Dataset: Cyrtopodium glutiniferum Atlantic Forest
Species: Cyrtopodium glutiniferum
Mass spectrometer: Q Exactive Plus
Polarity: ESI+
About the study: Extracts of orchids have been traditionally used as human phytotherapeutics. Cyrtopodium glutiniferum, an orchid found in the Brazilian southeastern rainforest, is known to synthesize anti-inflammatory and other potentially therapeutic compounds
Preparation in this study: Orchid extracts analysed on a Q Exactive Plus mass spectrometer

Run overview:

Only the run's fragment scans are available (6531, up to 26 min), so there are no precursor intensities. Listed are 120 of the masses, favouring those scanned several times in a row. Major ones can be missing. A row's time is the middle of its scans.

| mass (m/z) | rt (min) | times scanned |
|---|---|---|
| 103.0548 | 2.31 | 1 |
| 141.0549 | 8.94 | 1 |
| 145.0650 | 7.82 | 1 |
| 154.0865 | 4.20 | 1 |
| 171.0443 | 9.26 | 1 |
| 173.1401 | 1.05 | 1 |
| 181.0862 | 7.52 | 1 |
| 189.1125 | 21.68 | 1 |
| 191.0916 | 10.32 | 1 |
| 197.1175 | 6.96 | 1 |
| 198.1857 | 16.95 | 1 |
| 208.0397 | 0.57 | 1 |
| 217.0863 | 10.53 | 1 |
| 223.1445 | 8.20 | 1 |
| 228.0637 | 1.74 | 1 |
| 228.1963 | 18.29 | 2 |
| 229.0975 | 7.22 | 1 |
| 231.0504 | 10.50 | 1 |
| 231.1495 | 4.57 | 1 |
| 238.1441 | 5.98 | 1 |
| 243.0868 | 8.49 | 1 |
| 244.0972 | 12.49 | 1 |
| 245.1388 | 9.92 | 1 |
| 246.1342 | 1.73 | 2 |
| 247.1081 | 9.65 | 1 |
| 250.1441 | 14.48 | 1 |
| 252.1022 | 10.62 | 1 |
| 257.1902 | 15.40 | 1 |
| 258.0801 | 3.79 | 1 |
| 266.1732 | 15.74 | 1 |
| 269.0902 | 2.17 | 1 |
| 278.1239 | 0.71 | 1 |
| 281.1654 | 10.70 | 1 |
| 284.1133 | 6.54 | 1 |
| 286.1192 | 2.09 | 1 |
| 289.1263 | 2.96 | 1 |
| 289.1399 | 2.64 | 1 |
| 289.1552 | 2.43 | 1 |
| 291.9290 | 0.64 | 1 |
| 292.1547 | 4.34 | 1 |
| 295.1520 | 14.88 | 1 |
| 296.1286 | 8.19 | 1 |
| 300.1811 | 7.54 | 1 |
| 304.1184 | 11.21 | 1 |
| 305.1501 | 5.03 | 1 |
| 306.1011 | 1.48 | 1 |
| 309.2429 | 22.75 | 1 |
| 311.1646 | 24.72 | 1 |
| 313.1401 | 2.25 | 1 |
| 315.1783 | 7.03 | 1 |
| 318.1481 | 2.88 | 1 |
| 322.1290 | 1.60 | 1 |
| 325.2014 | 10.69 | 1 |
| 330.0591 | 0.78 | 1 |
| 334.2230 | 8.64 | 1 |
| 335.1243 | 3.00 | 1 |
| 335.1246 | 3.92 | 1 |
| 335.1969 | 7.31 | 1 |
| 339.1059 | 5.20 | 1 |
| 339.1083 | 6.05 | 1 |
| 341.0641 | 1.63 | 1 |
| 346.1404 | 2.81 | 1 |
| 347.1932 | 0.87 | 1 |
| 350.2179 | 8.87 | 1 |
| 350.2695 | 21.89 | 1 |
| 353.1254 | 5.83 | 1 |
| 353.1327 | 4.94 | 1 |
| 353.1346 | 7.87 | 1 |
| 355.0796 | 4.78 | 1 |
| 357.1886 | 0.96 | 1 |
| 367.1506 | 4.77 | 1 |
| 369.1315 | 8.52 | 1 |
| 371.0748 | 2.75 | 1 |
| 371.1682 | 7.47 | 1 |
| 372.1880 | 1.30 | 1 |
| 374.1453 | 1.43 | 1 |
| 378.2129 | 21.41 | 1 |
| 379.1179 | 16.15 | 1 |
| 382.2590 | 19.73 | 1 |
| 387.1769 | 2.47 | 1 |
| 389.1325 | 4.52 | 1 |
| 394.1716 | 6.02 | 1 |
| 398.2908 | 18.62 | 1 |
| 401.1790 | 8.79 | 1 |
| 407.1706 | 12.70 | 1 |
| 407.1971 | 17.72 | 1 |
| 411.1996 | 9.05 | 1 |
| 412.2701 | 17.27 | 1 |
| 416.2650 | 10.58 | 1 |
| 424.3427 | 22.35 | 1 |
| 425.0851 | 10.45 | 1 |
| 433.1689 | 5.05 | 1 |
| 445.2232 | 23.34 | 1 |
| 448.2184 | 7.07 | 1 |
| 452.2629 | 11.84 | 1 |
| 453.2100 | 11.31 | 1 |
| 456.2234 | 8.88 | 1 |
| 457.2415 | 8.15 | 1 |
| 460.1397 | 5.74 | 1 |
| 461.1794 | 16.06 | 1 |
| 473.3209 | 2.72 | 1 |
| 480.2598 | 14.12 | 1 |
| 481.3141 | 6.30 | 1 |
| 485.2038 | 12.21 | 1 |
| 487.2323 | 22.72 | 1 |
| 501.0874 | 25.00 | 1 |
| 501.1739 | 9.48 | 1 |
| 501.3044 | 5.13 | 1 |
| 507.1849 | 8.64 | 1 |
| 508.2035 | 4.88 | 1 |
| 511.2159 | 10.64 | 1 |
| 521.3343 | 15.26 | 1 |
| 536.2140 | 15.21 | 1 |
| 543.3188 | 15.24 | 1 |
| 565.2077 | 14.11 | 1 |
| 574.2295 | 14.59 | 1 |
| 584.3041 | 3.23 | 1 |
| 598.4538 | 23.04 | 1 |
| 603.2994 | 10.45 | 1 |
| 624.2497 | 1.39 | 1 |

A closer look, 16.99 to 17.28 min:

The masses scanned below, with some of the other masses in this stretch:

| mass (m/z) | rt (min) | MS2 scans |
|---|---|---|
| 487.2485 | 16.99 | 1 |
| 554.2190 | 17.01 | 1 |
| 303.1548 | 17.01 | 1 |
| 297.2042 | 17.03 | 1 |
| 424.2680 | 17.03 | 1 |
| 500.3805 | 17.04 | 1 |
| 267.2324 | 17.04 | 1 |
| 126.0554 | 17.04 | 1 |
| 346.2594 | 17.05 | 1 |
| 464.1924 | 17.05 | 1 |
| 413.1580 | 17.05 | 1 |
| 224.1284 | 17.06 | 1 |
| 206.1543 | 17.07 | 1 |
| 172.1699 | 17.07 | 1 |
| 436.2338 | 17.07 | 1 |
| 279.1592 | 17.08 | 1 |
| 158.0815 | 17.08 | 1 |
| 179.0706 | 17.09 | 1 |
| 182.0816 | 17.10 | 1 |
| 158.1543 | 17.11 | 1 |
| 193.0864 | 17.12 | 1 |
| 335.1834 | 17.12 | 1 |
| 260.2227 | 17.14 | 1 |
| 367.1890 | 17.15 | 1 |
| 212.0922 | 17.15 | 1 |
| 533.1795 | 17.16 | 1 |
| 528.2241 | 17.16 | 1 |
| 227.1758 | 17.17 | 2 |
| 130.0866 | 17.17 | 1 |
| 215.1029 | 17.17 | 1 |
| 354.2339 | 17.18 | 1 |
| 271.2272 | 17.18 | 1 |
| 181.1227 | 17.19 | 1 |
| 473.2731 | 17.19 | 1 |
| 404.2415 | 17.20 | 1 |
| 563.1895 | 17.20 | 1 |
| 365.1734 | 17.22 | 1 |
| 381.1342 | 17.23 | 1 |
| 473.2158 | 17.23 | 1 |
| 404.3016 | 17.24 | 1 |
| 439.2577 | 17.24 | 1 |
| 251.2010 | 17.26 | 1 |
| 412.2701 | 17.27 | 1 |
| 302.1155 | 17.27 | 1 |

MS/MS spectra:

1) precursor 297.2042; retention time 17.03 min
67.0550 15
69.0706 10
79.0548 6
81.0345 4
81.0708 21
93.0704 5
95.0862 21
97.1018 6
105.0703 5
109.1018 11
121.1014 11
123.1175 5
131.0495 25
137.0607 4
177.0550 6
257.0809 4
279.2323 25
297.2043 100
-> C15H30NaO4+; most likely C15H30O4 as [M+Na]+. No structure assigned.
Fragment ions:
m/z 297.2043 C15H30NaO4+ (precursor)
m/z 123.1175 C9H15+
m/z 121.1014 C9H13+
m/z 109.1018 C8H13+
m/z 105.0703 C8H9+
m/z 97.1018 C7H13+
m/z 95.0862 C7H11+
m/z 93.0704 C7H9+
m/z 81.0708 C6H9+
m/z 81.0345 C5H5O+
m/z 79.0548 C6H7+
m/z 69.0706 C5H9+
m/z 67.0550 C5H7+

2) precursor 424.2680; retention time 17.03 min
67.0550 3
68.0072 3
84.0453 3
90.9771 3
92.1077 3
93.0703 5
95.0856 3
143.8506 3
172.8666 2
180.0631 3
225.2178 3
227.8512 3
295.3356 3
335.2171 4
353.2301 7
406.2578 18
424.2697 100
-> Best ion formula, uncertain: C21H39NNaO6+.
Fragment ions:
m/z 424.2697 C21H39NNaO6+ (precursor)
m/z 406.2578 C21H37NNaO5+ loss of H2O
m/z 180.0631 C7H11NNaO3+
m/z 95.0856 C7H11+
m/z 93.0703 C7H9+
m/z 84.0453 C4H6NO+
m/z 67.0550 C5H7+

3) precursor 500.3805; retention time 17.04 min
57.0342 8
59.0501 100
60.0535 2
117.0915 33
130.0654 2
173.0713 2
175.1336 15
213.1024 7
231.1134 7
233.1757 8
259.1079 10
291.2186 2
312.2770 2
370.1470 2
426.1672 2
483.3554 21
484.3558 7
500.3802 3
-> [M+NH4]+ of C24H50O9; best candidate, uncertain: PPG (8), CC(O)COC(C)COC(C)COC(C)COC(C)COC(C)COC(C)COC(C)CO. Likely class: Organooxygen compounds.
Candidates for C24H50O9 [M+NH4]+, with the chance of each:
PPG (8), CC(O)COC(C)COC(C)COC(C)COC(C)COC(C)COC(C)COC(C)CO: 69%
CC(O)COC(C)COC(C)COC(C)COCC(C)OCC(C)OCC(C)OCC(C)O: 6%
not listed: 25%
Fragment ions:
m/z 500.3802 C24H54NO9+ (precursor)
m/z 483.3554 C24H51O9+ loss of NH3
m/z 233.1757 C12H25O4+
m/z 175.1336 C9H19O3+
m/z 117.0915 C6H13O2+
m/z 59.0501 C3H7O+
m/z 57.0342 C3H5O+

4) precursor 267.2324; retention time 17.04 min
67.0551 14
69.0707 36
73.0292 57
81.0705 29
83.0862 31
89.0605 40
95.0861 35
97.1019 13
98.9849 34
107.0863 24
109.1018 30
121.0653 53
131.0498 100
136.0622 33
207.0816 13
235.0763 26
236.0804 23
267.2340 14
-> C17H31O2+; most likely C17H30O2 as [M+H]+. No structure assigned.
Candidates for C17H30O2 [M+H]+, with the chance of each:
Hydroprene, CCOC(=O)C=C(C)C=CCC(C)CCCC(C)C: 26%
1-oxacyclooctadec-3-en-2-one, O=C1C=CCCCCCCCCCCCCCCO1 (in silico): 3%
not listed: 71%
Fragment ions:
m/z 267.2340 C17H31O2+ (precursor)
m/z 121.0653 C8H9O+
m/z 109.1018 C8H13+
m/z 107.0863 C8H11+
m/z 97.1019 C7H13+
m/z 95.0861 C7H11+
m/z 83.0862 C6H11+
m/z 81.0705 C6H9+
m/z 73.0292 C3H5O2+
m/z 69.0707 C5H9+
m/z 67.0551 C5H7+

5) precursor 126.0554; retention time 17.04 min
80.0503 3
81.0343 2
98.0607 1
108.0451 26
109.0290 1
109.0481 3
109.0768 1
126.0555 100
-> Ion formula C6H8NO2+; adduct and structure open.
Fragment ions:
m/z 126.0555 C6H8NO2+ (precursor)
m/z 109.0290 C6H5O2+ loss of NH3
m/z 108.0451 C6H6NO+ loss of H2O
m/z 81.0343 C5H5O+ loss of CH3NO
m/z 80.0503 C5H6N+ loss of CH2O2

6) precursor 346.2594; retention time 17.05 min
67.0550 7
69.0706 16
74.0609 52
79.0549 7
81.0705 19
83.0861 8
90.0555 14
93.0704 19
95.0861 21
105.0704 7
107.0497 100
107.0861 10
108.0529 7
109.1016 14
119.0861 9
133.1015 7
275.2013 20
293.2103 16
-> Ion formula C18H36NO5+; adduct and structure open. Likely class: Fatty Acyls.
Fragment ions:
m/z 275.2013 C18H27O2+
m/z 133.1015 C10H13+
m/z 119.0861 C9H11+
m/z 109.1016 C8H13+
m/z 107.0861 C8H11+
m/z 107.0497 C7H7O+
m/z 105.0704 C8H9+
m/z 95.0861 C7H11+
m/z 93.0704 C7H9+
m/z 90.0555 C3H8NO2+
m/z 83.0861 C6H11+
m/z 81.0705 C6H9+
m/z 79.0549 C6H7+
m/z 74.0609 C3H8NO+
m/z 69.0706 C5H9+
m/z 67.0550 C5H7+

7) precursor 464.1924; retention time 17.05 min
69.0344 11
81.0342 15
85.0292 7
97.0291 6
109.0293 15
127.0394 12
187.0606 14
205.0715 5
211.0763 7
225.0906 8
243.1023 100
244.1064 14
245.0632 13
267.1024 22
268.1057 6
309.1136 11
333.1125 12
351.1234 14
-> C23H30NO9+; most likely C23H26O9 as [M+NH4]+. No structure assigned.
Fragment ions:
m/z 267.1024 C17H15O3+
m/z 243.1023 C15H15O3+
m/z 211.0763 C14H11O2+
m/z 205.0715 C8H13O6+
m/z 187.0606 C8H11O5+
m/z 127.0394 C6H7O3+
m/z 109.0293 C6H5O2+
m/z 97.0291 C5H5O2+
m/z 85.0292 C4H5O2+
m/z 81.0342 C5H5O+
m/z 69.0344 C4H5O+

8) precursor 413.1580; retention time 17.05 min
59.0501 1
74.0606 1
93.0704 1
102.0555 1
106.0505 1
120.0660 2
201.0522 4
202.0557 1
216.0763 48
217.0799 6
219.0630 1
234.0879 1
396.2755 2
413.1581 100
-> C21H26NaO7+; most likely C21H26O7 as [M+Na]+. No structure assigned.
Candidates for C21H26O7 [M+Na]+, with the chance of each:
C=CCc1cc(OC)c(OC(CO)C(O)c2ccc(O)c(OC)c2)c(OC)c1 (in silico): 7%
C=CCc1cc(OC)c(OC(C)C(O)c2cc(O)c(O)c(OC)c2)c(OC)c1 (in silico): 6%
not listed: 87%
Fragment ions:
m/z 413.1581 C21H26NaO7+ (precursor)
m/z 216.0763 C11H13NaO3+•
m/z 201.0522 C10H10NaO3+

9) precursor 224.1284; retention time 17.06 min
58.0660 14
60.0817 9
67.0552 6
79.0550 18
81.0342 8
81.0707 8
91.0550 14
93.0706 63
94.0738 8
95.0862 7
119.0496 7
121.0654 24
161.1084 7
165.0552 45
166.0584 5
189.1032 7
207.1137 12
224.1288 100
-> Ion formula C12H18NO3+; adduct and structure open.
Candidates for C12H18NO3 [M]+, with the chance of each:
tyrosine betaine, C[N+](C)(C)C(Cc1ccc(O)cc1)C(=O)O: 10%
C[N+](C)(C)CC(OC(=O)O)c1ccccc1 (in silico): 5%
not listed: 85%
Fragment ions:
m/z 224.1288 C12H18NO3+ (precursor)
m/z 165.0552 C9H9O3+ loss of C3H9N
m/z 121.0654 C8H9O+
m/z 119.0496 C8H7O+
m/z 95.0862 C7H11+
m/z 93.0706 C7H9+
m/z 91.0550 C7H7+
m/z 81.0707 C6H9+
m/z 81.0342 C5H5O+
m/z 79.0550 C6H7+
m/z 67.0552 C5H7+
m/z 60.0817 C3H10N+
m/z 58.0660 C3H8N+

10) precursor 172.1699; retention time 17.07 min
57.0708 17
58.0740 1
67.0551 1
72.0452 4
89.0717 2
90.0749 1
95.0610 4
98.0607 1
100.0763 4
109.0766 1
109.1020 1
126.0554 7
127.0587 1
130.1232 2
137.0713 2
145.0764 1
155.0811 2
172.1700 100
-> Tentatively N,N-Dimethyloctanamide, CCCCCCCC(=O)N(C)C or a related isomer (C10H21NO, [M+H]+).
Candidates for C10H21NO [M+H]+, with the chance of each:
N,N-Dimethyloctanamide, CCCCCCCC(=O)N(C)C: 38%
not listed: 62%
Fragment ions:
m/z 172.1700 C10H22NO+ (precursor)
m/z 130.1232 C7H16NO+ loss of C3H6
m/z 109.1020 C8H13+
m/z 100.0763 C5H10NO+ loss of C5H12
m/z 72.0452 C3H6NO+
m/z 67.0551 C5H7+
m/z 57.0708 C4H9+

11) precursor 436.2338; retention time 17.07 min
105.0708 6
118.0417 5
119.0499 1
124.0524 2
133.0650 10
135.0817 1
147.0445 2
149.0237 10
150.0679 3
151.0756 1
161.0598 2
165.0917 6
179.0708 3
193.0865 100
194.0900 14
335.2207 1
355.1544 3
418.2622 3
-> C23H34NO7+; most likely C23H30O7 as [M+NH4]+. No structure assigned.
Candidates for C23H30O7 [M+NH4]+, with the chance of each:
C=CCc1cc(OC)c(OC(C)C(O)c2cc(OC)c(OC)c(OC)c2)c(OC)c1: 25%
C=CCc1cc(OC)c(OC(C)C(OC)c2cc(OC)c(O)c(OC)c2)c(OC)c1 (in silico): 9%
not listed: 66%
Fragment ions:
m/z 193.0865 C11H13O3+
m/z 165.0917 C10H13O2+
m/z 149.0237 C8H5O3+
m/z 133.0650 C9H9O+
m/z 105.0708 C8H9+

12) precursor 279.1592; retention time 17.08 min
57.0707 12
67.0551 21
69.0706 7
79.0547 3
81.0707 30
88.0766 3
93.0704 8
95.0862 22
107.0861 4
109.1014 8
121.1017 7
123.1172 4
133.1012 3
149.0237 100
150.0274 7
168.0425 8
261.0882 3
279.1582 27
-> C16H23O4+; most likely C16H22O4 as [M+H]+. No structure assigned. Likely class: Benzene and substituted derivatives.
Fragment ions:
m/z 279.1582 C16H23O4+ (precursor)
m/z 149.0237 C8H5O3+
m/z 121.1017 C9H13+
m/z 109.1014 C8H13+
m/z 95.0862 C7H11+
m/z 93.0704 C7H9+
m/z 81.0707 C6H9+
m/z 69.0706 C5H9+
m/z 67.0551 C5H7+
m/z 57.0707 C4H9+

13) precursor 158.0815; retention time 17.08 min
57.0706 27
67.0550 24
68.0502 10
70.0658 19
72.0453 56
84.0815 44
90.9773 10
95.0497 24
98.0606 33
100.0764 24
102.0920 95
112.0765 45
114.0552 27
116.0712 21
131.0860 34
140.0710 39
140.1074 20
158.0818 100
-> C7H12NO3+; most likely C7H11NO3 as [M+H]+. No structure assigned.
Fragment ions:
m/z 158.0818 C7H12NO3+ (precursor)
m/z 140.0710 C7H10NO2+ loss of H2O
m/z 116.0712 C5H10NO2+ loss of C2H2O
m/z 114.0552 C5H8NO2+ loss of C2H4O
m/z 112.0765 C6H10NO+ loss of CH2O2
m/z 102.0920 C5H12NO+ loss of C2O2
m/z 100.0764 C5H10NO+ loss of C2H2O2
m/z 98.0606 C5H8NO+ loss of C2H4O2
m/z 95.0497 C6H7O+ loss of CH5NO2
m/z 84.0815 C5H10N+ loss of C2H2O3
m/z 72.0453 C3H6NO+ loss of C4H6O2
m/z 70.0658 C4H8N+ loss of C3H4O3
m/z 68.0502 C4H6N+ loss of C3H6O3
m/z 67.0550 C5H7+ loss of C2H5NO3
m/z 57.0706 C4H9+

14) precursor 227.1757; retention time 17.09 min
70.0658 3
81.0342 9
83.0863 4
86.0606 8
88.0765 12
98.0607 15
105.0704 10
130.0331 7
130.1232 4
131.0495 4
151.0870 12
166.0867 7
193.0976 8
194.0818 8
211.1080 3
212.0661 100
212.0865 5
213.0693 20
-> Ion formula C12H23N2O2+; adduct and structure open. A better scan would help confirm this. Much of the strong signal is not assigned to this ion.

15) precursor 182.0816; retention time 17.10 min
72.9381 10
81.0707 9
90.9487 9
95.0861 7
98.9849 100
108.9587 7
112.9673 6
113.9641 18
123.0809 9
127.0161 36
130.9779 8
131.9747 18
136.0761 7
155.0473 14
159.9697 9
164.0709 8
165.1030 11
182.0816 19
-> Best ion formula, uncertain: C9H12NO3+. The call may need more than this one scan. Much of the strong signal is not assigned to this ion.

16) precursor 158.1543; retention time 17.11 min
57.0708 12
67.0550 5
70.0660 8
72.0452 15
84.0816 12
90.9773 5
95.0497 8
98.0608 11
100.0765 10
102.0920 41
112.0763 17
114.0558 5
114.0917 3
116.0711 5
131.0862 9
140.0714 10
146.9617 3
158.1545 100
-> C9H20NO+; most likely C9H19NO as [M+H]+. No structure assigned.
Candidates for C9H19NO [M+H]+, with the chance of each:
N-nonan-3-ylidenehydroxylamine, CCCCCCC(CC)=NO: 14%
not listed: 86%
Fragment ions:
m/z 158.1545 C9H20NO+ (precursor)
m/z 114.0917 C6H12NO+ loss of C3H8
m/z 102.0920 C5H12NO+ loss of C4H8
m/z 100.0765 C5H10NO+ loss of C4H10
m/z 84.0816 C5H10N+ loss of C4H10O
m/z 72.0452 C3H6NO+ loss of C6H14
m/z 70.0660 C4H8N+ loss of C5H12O
m/z 67.0550 C5H7+
m/z 57.0708 C4H9+

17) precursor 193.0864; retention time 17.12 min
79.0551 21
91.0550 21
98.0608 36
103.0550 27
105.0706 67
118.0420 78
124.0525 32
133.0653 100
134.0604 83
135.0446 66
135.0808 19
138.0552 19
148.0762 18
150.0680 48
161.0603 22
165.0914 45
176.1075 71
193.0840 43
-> C11H13O3+; most likely C11H12O3 as [M+H]+. No structure assigned.
Fragment ions:
m/z 165.0914 C10H13O2+ loss of CO
m/z 161.0603 C10H9O2+ loss of CH4O
m/z 150.0680 C9H10O2+•
m/z 135.0808 C9H11O+ loss of C2H2O2
m/z 135.0446 C8H7O2+ loss of C3H6O
m/z 133.0653 C9H9O+ loss of C2H4O2
m/z 124.0525 C7H8O2+•
m/z 118.0420 C8H6O+•
m/z 105.0706 C8H9+ loss of C3H4O3
m/z 103.0550 C8H7+ loss of C3H6O3
m/z 91.0550 C7H7+
m/z 79.0551 C6H7+

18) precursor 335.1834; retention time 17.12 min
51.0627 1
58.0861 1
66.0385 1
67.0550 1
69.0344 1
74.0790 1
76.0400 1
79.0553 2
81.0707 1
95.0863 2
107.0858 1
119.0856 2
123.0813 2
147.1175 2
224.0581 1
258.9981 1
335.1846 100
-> Best ion formula, uncertain: C17H28NaO5+. This ion alone may not settle the call.
Fragment ions:
m/z 335.1846 C17H28NaO5+ (precursor)
m/z 147.1175 C11H15+
m/z 123.0813 C8H11O+
m/z 119.0856 C9H11+
m/z 107.0858 C8H11+
m/z 95.0863 C7H11+
m/z 81.0707 C6H9+
m/z 79.0553 C6H7+
m/z 69.0344 C4H5O+
m/z 67.0550 C5H7+

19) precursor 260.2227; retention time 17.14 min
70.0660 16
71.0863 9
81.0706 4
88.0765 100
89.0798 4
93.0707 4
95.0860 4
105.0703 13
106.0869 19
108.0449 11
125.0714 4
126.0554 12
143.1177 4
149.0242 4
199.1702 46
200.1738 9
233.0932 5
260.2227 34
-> C14H30NO3+; most likely C14H29NO3 as [M+H]+. No structure assigned. Likely class: Fatty Acyls.
Fragment ions:
m/z 260.2227 C14H30NO3+ (precursor)
m/z 199.1702 C12H23O2+ loss of C2H7NO
m/z 106.0869 C4H12NO2+
m/z 105.0703 C8H9+
m/z 95.0860 C7H11+
m/z 88.0765 C4H10NO+
m/z 71.0863 C5H11+
m/z 70.0660 C4H8N+

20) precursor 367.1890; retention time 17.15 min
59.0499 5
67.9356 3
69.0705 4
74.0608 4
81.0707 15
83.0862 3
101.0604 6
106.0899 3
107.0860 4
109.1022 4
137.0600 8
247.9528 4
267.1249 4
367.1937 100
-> Small ions: 107.0860 C8H11+, 101.0604 C5H9O2+, 83.0862 C6H11+, 81.0707 C6H9+, 74.0608 C3H8NO+, 69.0705 C5H9+, 59.0499 C3H7O+. No formula scored well. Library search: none.

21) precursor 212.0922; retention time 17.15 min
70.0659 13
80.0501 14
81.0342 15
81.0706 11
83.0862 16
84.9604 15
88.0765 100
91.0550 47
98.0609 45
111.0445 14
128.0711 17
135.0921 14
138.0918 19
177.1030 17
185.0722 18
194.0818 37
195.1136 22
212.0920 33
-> Ion formula C10H14NO4+; adduct and structure open.
Fragment ions:
m/z 212.0920 C10H14NO4+ (precursor)
m/z 194.0818 C10H12NO3+ loss of H2O
m/z 138.0918 C8H12NO+ loss of C2H2O3
m/z 128.0711 C6H10NO2+ loss of C4H4O2
m/z 111.0445 C6H7O2+
m/z 98.0609 C5H8NO+
m/z 91.0550 C7H7+
m/z 88.0765 C4H10NO+
m/z 83.0862 C6H11+
m/z 81.0706 C6H9+
m/z 81.0342 C5H5O+
m/z 80.0501 C5H6N+
m/z 70.0659 C4H8N+

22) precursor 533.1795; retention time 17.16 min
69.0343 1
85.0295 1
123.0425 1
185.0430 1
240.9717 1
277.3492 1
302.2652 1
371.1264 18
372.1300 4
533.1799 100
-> Best ion formula, uncertain: C28H30NaO9+.
Fragment ions:
m/z 533.1799 C28H30NaO9+ (precursor)
m/z 371.1264 C22H20NaO4+
m/z 185.0430 C6H10NaO5+
m/z 123.0425 C5H8NaO2+

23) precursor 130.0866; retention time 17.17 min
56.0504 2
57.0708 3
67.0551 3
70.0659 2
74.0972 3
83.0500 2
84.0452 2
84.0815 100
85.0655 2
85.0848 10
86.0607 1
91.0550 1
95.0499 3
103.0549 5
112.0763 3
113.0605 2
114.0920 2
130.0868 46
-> C6H12NO2+; most likely C6H11NO2 as [M+H]+. No structure assigned.
Fragment ions:
m/z 130.0868 C6H12NO2+ (precursor)
m/z 84.0815 C5H10N+ loss of CH2O2

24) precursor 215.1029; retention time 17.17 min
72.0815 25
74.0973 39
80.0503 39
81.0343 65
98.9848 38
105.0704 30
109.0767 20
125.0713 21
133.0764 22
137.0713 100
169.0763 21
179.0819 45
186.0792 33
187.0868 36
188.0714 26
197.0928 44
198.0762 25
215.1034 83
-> C9H15N2O4+; most likely C9H14N2O4 as [M+H]+. No structure assigned. Likely class: Diazines.
Candidates for C9H14N2O4 [M+H]+, with the chance of each:
1-(5-methylpyrazin-2-yl)butane-1,2,3,4-tetrol, Cc1cnc(C(O)C(O)C(O)CO)cn1: 7%
1-(6-methylpyrazin-2-yl)butane-1,2,3,4-tetrol, Cc1cncc(C(O)C(O)C(O)CO)n1: 7%
not listed: 86%
Fragment ions:
m/z 215.1034 C9H15N2O4+ (precursor)
m/z 198.0762 C9H12NO4+ loss of NH3
m/z 197.0928 C9H13N2O3+ loss of H2O
m/z 179.0819 C9H11N2O2+ loss of 2 H2O
m/z 137.0713 C7H9N2O+ loss of C2H6O3
m/z 133.0764 C8H9N2+
m/z 125.0713 C6H9N2O+ loss of C3H6O3
m/z 109.0767 C6H9N2+
m/z 105.0704 C8H9+
m/z 81.0343 C5H5O+
m/z 80.0503 C5H6N+
m/z 74.0973 C4H12N+
m/z 72.0815 C4H10N+

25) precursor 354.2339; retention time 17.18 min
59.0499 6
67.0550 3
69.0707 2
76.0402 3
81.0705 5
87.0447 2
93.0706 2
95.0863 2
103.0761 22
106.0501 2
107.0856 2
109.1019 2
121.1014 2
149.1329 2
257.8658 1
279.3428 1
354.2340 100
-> Small ions: 149.1329 C11H17+, 121.1014 C9H13+, 109.1019 C8H13+, 106.0501 C3H8NO3+, 103.0761 C5H11O2+, 95.0863 C7H11+, 93.0706 C7H9+, 87.0447 C4H7O2+, 81.0705 C6H9+, 67.0550 C5H7+, 59.0499 C3H7O+. No formula scored well. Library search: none.

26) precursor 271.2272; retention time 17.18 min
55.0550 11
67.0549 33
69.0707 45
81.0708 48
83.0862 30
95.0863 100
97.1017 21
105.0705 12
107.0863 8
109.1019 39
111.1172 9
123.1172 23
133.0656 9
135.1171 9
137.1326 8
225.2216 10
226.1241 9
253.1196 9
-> C16H31O3+; most likely C16H30O3 as [M+H]+. No structure assigned. Likely class: Fatty Acyls.
Fragment ions:
m/z 225.2216 C15H29O+ loss of CH2O2
m/z 137.1326 C10H17+
m/z 135.1171 C10H15+
m/z 123.1172 C9H15+
m/z 111.1172 C8H15+
m/z 109.1019 C8H13+
m/z 107.0863 C8H11+
m/z 105.0705 C8H9+
m/z 97.1017 C7H13+
m/z 95.0863 C7H11+
m/z 83.0862 C6H11+
m/z 81.0708 C6H9+
m/z 69.0707 C5H9+
m/z 67.0549 C5H7+
m/z 55.0550 C4H7+

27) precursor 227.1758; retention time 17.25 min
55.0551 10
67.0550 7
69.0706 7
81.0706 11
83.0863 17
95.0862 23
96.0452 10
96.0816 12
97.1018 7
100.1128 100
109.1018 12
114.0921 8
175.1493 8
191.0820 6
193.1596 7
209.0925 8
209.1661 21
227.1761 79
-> Ion formula C12H23N2O2+; adduct and structure open.
Fragment ions:
m/z 227.1761 C12H23N2O2+ (precursor)
m/z 209.1661 C12H21N2O+ loss of H2O
m/z 114.0921 C6H12NO+
m/z 109.1018 C8H13+
m/z 100.1128 C6H14N+
m/z 97.1018 C7H13+
m/z 96.0816 C6H10N+
m/z 96.0452 C5H6NO+
m/z 95.0862 C7H11+
m/z 83.0863 C6H11+
m/z 81.0706 C6H9+
m/z 69.0706 C5H9+
m/z 67.0550 C5H7+
m/z 55.0551 C4H7+

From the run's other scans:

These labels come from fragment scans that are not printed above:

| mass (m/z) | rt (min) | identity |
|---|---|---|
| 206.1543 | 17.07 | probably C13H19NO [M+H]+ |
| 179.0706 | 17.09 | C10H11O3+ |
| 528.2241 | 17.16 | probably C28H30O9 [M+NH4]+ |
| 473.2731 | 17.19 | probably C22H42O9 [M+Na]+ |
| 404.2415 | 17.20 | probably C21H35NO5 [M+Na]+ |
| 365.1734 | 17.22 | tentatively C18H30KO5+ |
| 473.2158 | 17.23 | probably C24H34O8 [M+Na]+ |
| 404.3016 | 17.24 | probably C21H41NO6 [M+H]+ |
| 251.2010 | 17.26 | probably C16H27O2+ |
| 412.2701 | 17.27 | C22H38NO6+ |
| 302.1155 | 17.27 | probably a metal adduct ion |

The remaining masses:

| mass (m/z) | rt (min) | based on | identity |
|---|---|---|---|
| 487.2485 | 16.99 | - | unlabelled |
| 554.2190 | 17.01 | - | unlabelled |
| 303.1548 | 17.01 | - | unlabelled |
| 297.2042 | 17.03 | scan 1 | probably C15H30O4 [M+Na]+ |
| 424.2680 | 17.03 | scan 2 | tentatively C21H39NNaO6+ |
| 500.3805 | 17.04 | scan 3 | tentatively PPG (8), C24H50O9 [M+NH4]+, usually a lab contaminant |
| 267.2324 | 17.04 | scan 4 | probably C17H30O2 [M+H]+ |
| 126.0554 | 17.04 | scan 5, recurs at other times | C6H8NO2+ (perhaps background, or a peak's tail) |
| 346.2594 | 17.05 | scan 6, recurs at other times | C18H36NO5+ (perhaps background, or a peak's tail) |
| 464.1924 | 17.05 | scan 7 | probably C23H26O9 [M+NH4]+ |
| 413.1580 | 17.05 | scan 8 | probably C21H26O7 [M+Na]+ |
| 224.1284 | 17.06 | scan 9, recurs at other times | C12H18NO3+ (perhaps background, or a peak's tail) |
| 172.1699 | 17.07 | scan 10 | tentatively N,N-Dimethyloctanamide or an isomer, C10H21NO [M+H]+, usually a lab contaminant |
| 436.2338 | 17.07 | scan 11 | probably C23H30O7 [M+NH4]+ |
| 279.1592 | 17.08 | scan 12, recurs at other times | probably C16H22O4 [M+H]+ (perhaps background, or a peak's tail) |
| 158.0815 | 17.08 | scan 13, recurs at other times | probably C7H11NO3 [M+H]+ (perhaps background, or a peak's tail) |
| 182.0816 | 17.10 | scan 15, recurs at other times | tentatively C9H12NO3+ (the spectrum may be mixed) (perhaps background, or a peak's tail) |
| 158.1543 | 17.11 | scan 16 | probably C9H19NO [M+H]+ |
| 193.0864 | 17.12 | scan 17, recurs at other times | probably C11H12O3 [M+H]+ (perhaps background, or a peak's tail) |
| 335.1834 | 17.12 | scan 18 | tentatively C17H28NaO5+ |
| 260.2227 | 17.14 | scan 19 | probably C14H29NO3 [M+H]+ |
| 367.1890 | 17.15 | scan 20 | unlabelled |
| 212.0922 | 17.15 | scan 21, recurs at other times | C10H14NO4+ (perhaps background, or a peak's tail) |
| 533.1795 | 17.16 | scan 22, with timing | probably [M+Na]+ of the molecule that gives 528.2241 (C28H30O9) |
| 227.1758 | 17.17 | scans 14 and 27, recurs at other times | probably C12H23N2O2+ (the spectrum may be mixed) (perhaps background, or a peak's tail) |
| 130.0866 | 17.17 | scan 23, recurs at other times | probably C6H11NO2 [M+H]+ (perhaps background, or a peak's tail) |
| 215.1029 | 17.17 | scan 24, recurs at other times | probably C9H14N2O4 [M+H]+ (perhaps background, or a peak's tail) |
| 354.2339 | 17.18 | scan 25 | unlabelled |
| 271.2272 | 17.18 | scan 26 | probably C16H30O3 [M+H]+ |
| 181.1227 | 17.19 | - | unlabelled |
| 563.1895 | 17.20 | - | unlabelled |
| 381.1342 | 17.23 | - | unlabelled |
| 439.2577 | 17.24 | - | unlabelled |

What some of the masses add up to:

- At 17.16 min, 2 masses probably come from one molecule, C28H30O9: 528.2241 [M+NH4]+ and 533.1795 [M+Na]+.